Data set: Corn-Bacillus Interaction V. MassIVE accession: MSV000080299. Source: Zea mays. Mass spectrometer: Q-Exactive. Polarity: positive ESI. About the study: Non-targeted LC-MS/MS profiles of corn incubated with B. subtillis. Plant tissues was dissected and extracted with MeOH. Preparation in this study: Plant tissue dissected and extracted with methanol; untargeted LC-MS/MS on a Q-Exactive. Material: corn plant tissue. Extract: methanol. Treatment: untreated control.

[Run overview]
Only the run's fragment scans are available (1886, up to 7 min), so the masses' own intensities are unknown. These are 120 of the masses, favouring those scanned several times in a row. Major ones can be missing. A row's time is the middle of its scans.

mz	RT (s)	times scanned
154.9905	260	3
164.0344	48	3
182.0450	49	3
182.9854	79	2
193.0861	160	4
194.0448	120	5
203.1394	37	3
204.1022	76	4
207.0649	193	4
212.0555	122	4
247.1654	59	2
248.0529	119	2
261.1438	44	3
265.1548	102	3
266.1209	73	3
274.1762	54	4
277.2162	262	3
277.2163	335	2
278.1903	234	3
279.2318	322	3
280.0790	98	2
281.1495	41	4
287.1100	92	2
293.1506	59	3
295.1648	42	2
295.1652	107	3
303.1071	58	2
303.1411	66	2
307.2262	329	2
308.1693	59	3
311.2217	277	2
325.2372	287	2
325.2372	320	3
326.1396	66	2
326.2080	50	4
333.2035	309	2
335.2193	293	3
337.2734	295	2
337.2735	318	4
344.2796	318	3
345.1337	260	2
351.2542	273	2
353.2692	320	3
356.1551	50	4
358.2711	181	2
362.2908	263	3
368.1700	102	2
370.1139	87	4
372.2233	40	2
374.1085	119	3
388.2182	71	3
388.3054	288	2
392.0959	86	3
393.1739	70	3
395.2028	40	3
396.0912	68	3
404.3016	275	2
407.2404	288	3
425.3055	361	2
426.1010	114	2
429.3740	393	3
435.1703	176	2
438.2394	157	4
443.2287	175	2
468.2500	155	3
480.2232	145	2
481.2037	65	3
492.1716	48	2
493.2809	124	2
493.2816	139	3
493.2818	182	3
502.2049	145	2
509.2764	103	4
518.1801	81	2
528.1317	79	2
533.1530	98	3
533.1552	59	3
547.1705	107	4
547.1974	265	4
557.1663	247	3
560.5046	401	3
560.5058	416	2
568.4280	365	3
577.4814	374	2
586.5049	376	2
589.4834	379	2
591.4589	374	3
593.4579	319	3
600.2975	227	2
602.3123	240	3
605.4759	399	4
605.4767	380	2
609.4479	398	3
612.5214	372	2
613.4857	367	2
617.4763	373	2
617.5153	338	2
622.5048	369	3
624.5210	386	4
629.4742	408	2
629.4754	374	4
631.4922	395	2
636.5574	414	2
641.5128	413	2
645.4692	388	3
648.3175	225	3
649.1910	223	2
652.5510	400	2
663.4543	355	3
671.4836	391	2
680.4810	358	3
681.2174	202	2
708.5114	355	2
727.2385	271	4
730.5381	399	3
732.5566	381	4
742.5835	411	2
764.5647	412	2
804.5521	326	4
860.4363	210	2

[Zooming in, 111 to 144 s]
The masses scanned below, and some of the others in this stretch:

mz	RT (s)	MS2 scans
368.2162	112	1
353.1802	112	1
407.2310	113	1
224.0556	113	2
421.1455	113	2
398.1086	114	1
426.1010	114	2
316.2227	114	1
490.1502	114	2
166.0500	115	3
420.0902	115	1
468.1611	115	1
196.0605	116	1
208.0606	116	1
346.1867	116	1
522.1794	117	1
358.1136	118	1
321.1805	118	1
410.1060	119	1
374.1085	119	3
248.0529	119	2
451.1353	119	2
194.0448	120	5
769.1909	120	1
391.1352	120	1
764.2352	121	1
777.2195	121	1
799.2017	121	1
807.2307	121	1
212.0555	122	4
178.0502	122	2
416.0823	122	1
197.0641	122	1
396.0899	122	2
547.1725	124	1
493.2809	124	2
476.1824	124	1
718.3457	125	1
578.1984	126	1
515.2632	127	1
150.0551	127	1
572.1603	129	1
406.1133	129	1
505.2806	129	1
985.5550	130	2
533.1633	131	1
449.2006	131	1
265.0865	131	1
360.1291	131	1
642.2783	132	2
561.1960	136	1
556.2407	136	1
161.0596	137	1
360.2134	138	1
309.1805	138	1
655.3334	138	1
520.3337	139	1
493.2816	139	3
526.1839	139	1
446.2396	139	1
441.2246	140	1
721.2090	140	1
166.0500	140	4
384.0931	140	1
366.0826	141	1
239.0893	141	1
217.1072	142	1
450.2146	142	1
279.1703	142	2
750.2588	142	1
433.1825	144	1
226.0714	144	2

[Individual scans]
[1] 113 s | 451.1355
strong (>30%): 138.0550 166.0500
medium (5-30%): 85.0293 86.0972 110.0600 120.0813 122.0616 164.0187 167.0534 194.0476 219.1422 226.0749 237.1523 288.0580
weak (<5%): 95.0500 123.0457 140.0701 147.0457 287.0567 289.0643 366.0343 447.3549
Tentative composition C20H23N2O10+.

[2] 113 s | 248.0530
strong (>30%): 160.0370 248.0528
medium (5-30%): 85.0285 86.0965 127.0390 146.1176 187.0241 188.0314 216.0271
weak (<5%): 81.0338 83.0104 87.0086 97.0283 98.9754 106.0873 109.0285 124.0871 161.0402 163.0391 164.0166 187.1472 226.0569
Likely formula C10H11NO5 ([M+Na]+, ion C10H11NNaO5+). This ion alone may not settle the call.

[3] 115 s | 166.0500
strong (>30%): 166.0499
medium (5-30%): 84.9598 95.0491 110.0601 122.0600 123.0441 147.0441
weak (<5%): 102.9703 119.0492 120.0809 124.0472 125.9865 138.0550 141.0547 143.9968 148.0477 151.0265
Ion formula C8H8NO3+; adduct and structure open. May be an in-source fragment.

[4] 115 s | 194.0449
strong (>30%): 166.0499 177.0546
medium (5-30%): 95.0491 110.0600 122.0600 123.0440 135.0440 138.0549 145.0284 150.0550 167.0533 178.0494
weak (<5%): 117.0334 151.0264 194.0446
Ion formula C9H8NO4+; adduct and structure open.

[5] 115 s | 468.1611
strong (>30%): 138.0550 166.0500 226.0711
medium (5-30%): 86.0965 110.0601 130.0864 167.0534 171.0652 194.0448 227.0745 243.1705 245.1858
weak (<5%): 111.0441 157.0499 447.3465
[2M+NH4]+ of C10H11NO5; best candidate, uncertain: HDMBOA, COc1ccc2c(c1)OC(O)C(=O)N2OC. This ion alone may not settle the call.

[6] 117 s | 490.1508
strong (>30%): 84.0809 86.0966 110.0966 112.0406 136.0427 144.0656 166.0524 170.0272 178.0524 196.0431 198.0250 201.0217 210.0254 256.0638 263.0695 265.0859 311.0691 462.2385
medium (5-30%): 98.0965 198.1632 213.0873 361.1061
Likely calcium adduct ion: CaC15H34N2O11S+.

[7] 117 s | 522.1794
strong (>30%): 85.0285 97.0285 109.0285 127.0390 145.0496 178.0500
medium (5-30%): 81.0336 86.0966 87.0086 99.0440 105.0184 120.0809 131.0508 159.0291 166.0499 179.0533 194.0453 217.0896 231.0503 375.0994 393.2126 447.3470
Tentative composition C21H32NO14+. A better scan would help confirm this.

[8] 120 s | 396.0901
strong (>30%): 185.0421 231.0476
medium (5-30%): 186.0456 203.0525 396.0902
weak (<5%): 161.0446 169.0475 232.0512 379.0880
Likely DIMBOA + O-Hex, COc1ccc2c(c1)OC(OC1OC(CO)C(O)C(O)C1O)C(=O)N2O or a close isomer (C15H19NO10, [M+Na]+).

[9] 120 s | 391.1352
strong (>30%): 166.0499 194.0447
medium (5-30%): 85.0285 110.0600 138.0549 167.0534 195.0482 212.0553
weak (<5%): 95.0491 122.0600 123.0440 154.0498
Comes out with scan 8, and the two masses fit one molecule, C15H19NO10, as [M+Na]+ there and [M+NH4]+ here. [M+NH4]+ of C15H19NO10: DIMBOA + O-Hex, COc1ccc2c(c1)OC(OC1OC(CO)C(O)C(O)C1O)C(=O)N2O, or an isomer much like it. Likely class: Organooxygen compounds.

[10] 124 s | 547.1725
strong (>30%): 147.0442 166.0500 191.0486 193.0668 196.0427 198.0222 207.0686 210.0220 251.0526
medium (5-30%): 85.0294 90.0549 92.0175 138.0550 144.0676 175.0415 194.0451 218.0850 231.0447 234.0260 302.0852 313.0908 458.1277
Tentative composition C21H31N4O11S+.

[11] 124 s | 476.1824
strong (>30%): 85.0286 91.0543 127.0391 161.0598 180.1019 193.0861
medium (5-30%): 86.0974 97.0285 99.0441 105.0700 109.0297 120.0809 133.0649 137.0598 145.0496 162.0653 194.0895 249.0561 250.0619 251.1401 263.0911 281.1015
Formula candidates: C26H26N3O6+, score 0.25. Small ions: 120.0809 C8H10N+, 105.0700 C8H9+, 91.0543 C7H7+, 86.0974 C5H12N+, 85.0286 C4H5O2+.

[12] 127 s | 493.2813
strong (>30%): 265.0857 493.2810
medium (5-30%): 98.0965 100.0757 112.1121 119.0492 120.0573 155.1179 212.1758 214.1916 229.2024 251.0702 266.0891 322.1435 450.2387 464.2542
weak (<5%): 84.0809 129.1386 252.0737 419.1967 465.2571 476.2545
[M+H]+ of C28H36N4O4; a weak lead is O=C1C2c3cc(ccc3OC2c2ccc(O)cc2)C2CC(O)=NCCCN1CCCCNCCCN2 or something close to it. Likely class: 2-arylbenzofuran flavonoids.
Possible structures for C28H36N4O4 [M+H]+ (probability):
  O=C1C2c3cc(ccc3OC2c2ccc(O)cc2)C2CC(O)=NCCCN1CCCCNCCCN2 (35%)
  O=C1CC2NCCCNCCCCN(CCCN1)C(=O)C=Cc1ccc(O)c(c1)Oc1ccc2cc1 (12%)
  O=C1CC2NCCCNCCCCN(CCCN1)C(=O)C1c3c(cccc32)OC1c1ccc(O)cc1 (11%)
  O=C1CC2NCCCCNCCCN(CCCN1)C(=O)C1c3cc2ccc3OC1c1ccc(O)cc1 (6%)
  none of these (36%)

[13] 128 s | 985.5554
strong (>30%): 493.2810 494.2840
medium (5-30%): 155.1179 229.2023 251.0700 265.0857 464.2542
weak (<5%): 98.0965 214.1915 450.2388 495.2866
Tentative composition C56H73N8O8+.

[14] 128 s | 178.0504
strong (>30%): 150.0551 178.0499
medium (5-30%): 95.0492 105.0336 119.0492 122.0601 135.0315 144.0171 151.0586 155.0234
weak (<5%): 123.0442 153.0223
Likely formula C9H7NO3 ([M+H]+, ion C9H8NO3+).
Possible structures for C9H7NO3 [M+H]+ (probability):
  5-Methoxyisatin, COc1ccc2c(c1)C(=O)C(=O)N2 (18%)
  none of these (82%)

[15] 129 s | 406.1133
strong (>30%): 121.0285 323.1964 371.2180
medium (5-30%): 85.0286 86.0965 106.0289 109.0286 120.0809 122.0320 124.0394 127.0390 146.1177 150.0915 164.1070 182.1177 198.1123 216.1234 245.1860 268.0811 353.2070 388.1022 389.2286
Likely formula C19H19NO9 ([M+H]+, ion C19H20NO9+). A better scan would help confirm this.
Possible structures for C19H19NO9 [M+H]+ (probability):
  O=C(OCC1OC(OC(=O)c2ccc(O)cc2)C(O)C(O)C1O)c1cccnc1 (in silico) (14%)
  O=C(OCC1OC(OC(=O)c2cccnc2)C(O)C(O)C1O)c1ccc(O)cc1 (in silico) (3%)
  none of these (83%)

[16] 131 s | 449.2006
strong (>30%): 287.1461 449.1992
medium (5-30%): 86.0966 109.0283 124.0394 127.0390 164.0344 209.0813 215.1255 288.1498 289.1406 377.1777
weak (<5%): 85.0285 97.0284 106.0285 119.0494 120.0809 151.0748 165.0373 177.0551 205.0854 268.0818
Neutral losses: C6H10O5 to 287.1461. Small ions: 86.0966 C5H12N+.

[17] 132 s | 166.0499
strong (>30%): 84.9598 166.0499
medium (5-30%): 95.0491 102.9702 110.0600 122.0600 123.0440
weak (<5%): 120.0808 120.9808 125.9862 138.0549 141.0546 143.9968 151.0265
Ion formula C8H8NO3+; adduct and structure open. May be an in-source fragment.

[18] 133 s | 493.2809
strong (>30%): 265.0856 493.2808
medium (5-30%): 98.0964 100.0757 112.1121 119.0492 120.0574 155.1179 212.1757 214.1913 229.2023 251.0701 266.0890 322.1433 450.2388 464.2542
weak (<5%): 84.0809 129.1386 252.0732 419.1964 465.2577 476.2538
Likely formula C28H36N4O4 ([M+H]+, ion C28H37N4O4+).
Possible structures for C28H36N4O4 [M+H]+ (probability):
  O=C1C2c3cc(ccc3OC2c2ccc(O)cc2)C2CC(O)=NCCCN1CCCCNCCCN2 (27%)
  O=C1CC2NCCCNCCCCN(CCCN1)C(=O)C=Cc1ccc(O)c(c1)Oc1ccc2cc1 (15%)
  O=C1CC2NCCCNCCCCN(CCCN1)C(=O)C1c3c(cccc32)OC1c1ccc(O)cc1 (14%)
  none of these (44%)

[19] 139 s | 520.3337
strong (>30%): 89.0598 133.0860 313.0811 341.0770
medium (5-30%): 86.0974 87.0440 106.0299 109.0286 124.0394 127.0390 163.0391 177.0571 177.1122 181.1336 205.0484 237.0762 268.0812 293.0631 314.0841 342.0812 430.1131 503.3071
Likely undecaethylene glycol, OCCOCCOCCOCCOCCOCCOCCOCCOCCOCCOCCO (C22H46O12, [M+NH4]+). A better scan would help confirm this.
Possible structures for C22H46O12 [M+NH4]+ (probability):
  undecaethylene glycol, OCCOCCOCCOCCOCCOCCOCCOCCOCCOCCOCCO (72%)
  CCOC(O)COCCOCCOCCOCCOCCOCCOCCOCCOCCO (3%)
  none of these (25%)

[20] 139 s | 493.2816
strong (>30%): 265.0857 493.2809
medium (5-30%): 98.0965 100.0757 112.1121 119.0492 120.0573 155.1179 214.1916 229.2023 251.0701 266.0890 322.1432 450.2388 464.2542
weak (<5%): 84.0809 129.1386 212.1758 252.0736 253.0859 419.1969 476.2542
[M+H]+ of C28H36N4O4; a weak lead is O=C1C2c3cc(ccc3OC2c2ccc(O)cc2)C2CC(O)=NCCCN1CCCCNCCCN2 or something close to it. Likely class: 2-arylbenzofuran flavonoids.
Possible structures for C28H36N4O4 [M+H]+ (probability):
  O=C1C2c3cc(ccc3OC2c2ccc(O)cc2)C2CC(O)=NCCCN1CCCCNCCCN2 (35%)
  O=C1CC2NCCCNCCCCN(CCCN1)C(=O)C=Cc1ccc(O)c(c1)Oc1ccc2cc1 (12%)
  O=C1CC2NCCCNCCCCN(CCCN1)C(=O)C1c3c(cccc32)OC1c1ccc(O)cc1 (11%)
  O=C1CC2NCCCCNCCCN(CCCN1)C(=O)C1c3cc2ccc3OC1c1ccc(O)cc1 (6%)
  none of these (36%)

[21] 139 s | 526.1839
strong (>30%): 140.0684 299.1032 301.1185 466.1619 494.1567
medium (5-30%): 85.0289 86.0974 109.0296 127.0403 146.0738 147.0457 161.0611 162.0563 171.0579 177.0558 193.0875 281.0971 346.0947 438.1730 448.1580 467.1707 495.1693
Neutral losses: CH4O to 494.1567, C2H4O2 to 466.1619. Small ions: 86.0974 C5H12N+, 85.0289 C4H5O2+.

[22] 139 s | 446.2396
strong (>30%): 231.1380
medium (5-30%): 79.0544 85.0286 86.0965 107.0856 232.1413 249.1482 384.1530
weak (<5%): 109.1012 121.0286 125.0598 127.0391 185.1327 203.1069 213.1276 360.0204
Likely formula C21H32O9 ([M+NH4]+, ion C21H36NO9+).

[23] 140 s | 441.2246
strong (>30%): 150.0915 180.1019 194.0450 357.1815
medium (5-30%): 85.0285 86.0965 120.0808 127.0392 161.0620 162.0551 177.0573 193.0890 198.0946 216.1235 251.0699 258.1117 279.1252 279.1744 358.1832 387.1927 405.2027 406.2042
Likely formula C21H32N2O8 ([M+H]+, ion C21H33N2O8+).
Possible structures for C21H32N2O8 [M+H]+ (probability):
  COC(=O)C(Cc1ccccc1)NC(=O)C(NCC(=O)C(O)C(O)C(O)CO)C(C)C (in silico) (11%)
  COC(=O)C(Cc1ccccc1)NC(=O)C(NCC1(O)OCC(O)C(O)C1O)C(C)C (in silico) (6%)
  none of these (83%)

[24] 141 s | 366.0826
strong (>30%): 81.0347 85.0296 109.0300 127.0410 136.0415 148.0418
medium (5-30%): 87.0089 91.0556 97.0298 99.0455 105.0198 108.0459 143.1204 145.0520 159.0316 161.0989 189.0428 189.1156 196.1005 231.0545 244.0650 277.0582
Ion formula C16H16NO9+; adduct and structure open. This ion alone may not settle the call.

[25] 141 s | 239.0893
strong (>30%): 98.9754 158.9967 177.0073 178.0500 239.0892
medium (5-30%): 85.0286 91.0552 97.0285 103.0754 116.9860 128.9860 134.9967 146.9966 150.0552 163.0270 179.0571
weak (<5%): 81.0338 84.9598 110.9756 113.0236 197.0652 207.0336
Ion formula C10H16NaO5+; adduct and structure open. This ion alone may not settle the call. Much of the strong signal is not assigned to this ion.

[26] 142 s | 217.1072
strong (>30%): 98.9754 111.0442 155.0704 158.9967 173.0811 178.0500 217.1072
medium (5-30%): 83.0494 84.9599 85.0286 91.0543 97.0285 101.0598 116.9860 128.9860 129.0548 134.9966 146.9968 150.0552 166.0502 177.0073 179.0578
Ion formula C10H17O5+; adduct and structure open. This ion alone may not settle the call. Much of the strong signal is not assigned to this ion.

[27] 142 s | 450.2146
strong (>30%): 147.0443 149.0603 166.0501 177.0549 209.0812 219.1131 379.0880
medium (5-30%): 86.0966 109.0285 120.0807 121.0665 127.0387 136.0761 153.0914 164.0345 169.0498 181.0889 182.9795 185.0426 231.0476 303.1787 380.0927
Ion formula C23H32NO8+; adduct and structure open.

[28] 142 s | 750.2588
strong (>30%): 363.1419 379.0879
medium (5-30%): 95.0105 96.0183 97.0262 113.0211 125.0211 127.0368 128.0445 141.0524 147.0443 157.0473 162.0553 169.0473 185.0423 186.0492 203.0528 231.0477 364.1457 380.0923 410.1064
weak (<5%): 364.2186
Formula candidates: C33H45NNaO17+, score 0.29.

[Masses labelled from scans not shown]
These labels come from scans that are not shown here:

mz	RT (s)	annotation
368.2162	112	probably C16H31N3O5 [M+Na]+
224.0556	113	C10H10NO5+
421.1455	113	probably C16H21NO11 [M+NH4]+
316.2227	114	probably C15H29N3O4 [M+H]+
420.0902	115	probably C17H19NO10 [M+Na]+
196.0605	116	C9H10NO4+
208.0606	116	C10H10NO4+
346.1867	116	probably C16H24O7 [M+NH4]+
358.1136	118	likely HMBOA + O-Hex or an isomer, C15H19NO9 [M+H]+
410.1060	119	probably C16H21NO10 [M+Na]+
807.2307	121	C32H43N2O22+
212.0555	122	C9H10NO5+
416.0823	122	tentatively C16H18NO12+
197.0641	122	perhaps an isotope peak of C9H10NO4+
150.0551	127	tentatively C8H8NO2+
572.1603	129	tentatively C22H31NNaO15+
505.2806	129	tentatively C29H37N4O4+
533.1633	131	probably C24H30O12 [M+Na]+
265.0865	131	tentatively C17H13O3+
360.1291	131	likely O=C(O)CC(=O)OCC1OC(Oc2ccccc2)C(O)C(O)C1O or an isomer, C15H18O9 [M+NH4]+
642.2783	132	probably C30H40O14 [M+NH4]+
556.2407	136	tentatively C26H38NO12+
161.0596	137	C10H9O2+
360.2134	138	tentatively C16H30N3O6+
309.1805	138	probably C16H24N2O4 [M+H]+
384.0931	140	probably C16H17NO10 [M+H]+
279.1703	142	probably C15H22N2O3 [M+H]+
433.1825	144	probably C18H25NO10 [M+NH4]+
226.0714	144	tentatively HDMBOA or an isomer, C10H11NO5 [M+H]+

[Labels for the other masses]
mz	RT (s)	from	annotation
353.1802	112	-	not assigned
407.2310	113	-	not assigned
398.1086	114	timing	probably [M+H]+ of the molecule that gives 420.0902 (C17H19NO10)
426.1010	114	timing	probably [M+Na]+ of the molecule that gives 421.1455 (C16H21NO11)
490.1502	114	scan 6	probably a calcium adduct ion
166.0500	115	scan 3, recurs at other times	probably C8H8NO3+ (perhaps background, or a peak's tail)
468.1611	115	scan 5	tentatively HDMBOA, C10H11NO5 [2M+NH4]+
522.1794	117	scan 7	tentatively C21H32NO14+
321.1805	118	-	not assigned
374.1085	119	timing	probably [M+H]+ of the molecule that gives 391.1352 (DIMBOA + O-Hex or an isomer)
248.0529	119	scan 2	probably C10H11NO5 [M+Na]+
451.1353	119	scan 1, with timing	probably [2M+H]+ of the molecule that gives 468.1611 (tentatively HDMBOA)
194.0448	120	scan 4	C9H8NO4+
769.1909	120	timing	probably [2M+Na]+ of the molecule that gives 391.1352 (DIMBOA + O-Hex or an isomer)
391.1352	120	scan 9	DIMBOA + O-Hex or an isomer, C15H19NO10 [M+NH4]+
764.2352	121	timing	probably [2M+NH4]+ of the molecule that gives 391.1352 (DIMBOA + O-Hex or an isomer)
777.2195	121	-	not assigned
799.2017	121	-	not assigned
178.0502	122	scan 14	probably C9H7NO3 [M+H]+
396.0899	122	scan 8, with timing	probably [M+Na]+ of the molecule that gives 391.1352 (DIMBOA + O-Hex or an isomer)
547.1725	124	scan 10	tentatively C21H31N4O11S+
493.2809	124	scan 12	tentatively O=C1C2c3cc(ccc3OC2c2ccc(O)cc2)C2CC(O)=NCCCN1CCCCNCCCN2 or an isomer, C28H36N4O4 [M+H]+
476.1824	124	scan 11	not assigned
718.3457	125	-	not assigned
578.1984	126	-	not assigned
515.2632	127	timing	probably [M+Na]+ of the molecule that gives 493.2809 (C28H36N4O4)
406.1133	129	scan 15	probably C19H19NO9 [M+H]+
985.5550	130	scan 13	tentatively C56H73N8O8+
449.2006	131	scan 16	not assigned
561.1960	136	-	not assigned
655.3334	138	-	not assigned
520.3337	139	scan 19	likely undecaethylene glycol, C22H46O12 [M+NH4]+, usually a lab contaminant
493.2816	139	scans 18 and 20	tentatively O=C1C2c3cc(ccc3OC2c2ccc(O)cc2)C2CC(O)=NCCCN1CCCCNCCCN2 or an isomer, C28H36N4O4 [M+H]+
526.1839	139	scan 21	not assigned
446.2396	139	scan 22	probably C21H32O9 [M+NH4]+
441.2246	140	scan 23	probably C21H32N2O8 [M+H]+
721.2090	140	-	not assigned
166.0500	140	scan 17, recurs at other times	probably C8H8NO3+ (perhaps background, or a peak's tail)
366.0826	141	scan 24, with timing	probably [M+H-H2O]+ of the molecule that gives 384.0931 (C16H17NO10)
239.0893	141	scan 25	probably C10H16NaO5+ (the spectrum may be mixed)
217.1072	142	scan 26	probably C10H17O5+ (the spectrum may be mixed)
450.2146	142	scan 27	C23H32NO8+
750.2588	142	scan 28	not assigned

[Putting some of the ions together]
- At 113 s, 2 masses probably come from one molecule, C16H21NO11: 421.1455 [M+NH4]+ and 426.1010 [M+Na]+.
- At 115 s, 2 masses probably come from one molecule, C17H19NO10: 420.0902 [M+Na]+ and 398.1086 [M+H]+.
- At 115 s, 2 masses probably come from one molecule, tentatively HDMBOA (C10H11NO5): 468.1611 [2M+NH4]+ and 451.1353 [2M+H]+.
- At 120 s, 5 masses probably come from one molecule, DIMBOA + O-Hex or an isomer (C15H19NO10): 391.1352 [M+NH4]+, 374.1085 [M+H]+, 396.0899 [M+Na]+, 769.1909 [2M+Na]+ and 764.2352 [2M+NH4]+.
- At 124 s, 2 masses probably come from one molecule, tentatively O=C1C2c3cc(ccc3OC2c2ccc(O)cc2)C2CC(O)=NCCCN1CCCCNCCCN2 or an isomer (C28H36N4O4): 493.2809 [M+H]+ and 515.2632 [M+Na]+.
- At 140 s, 2 masses probably come from one molecule, C16H17NO10: 384.0931 [M+H]+ and 366.0826 [M+H-H2O]+.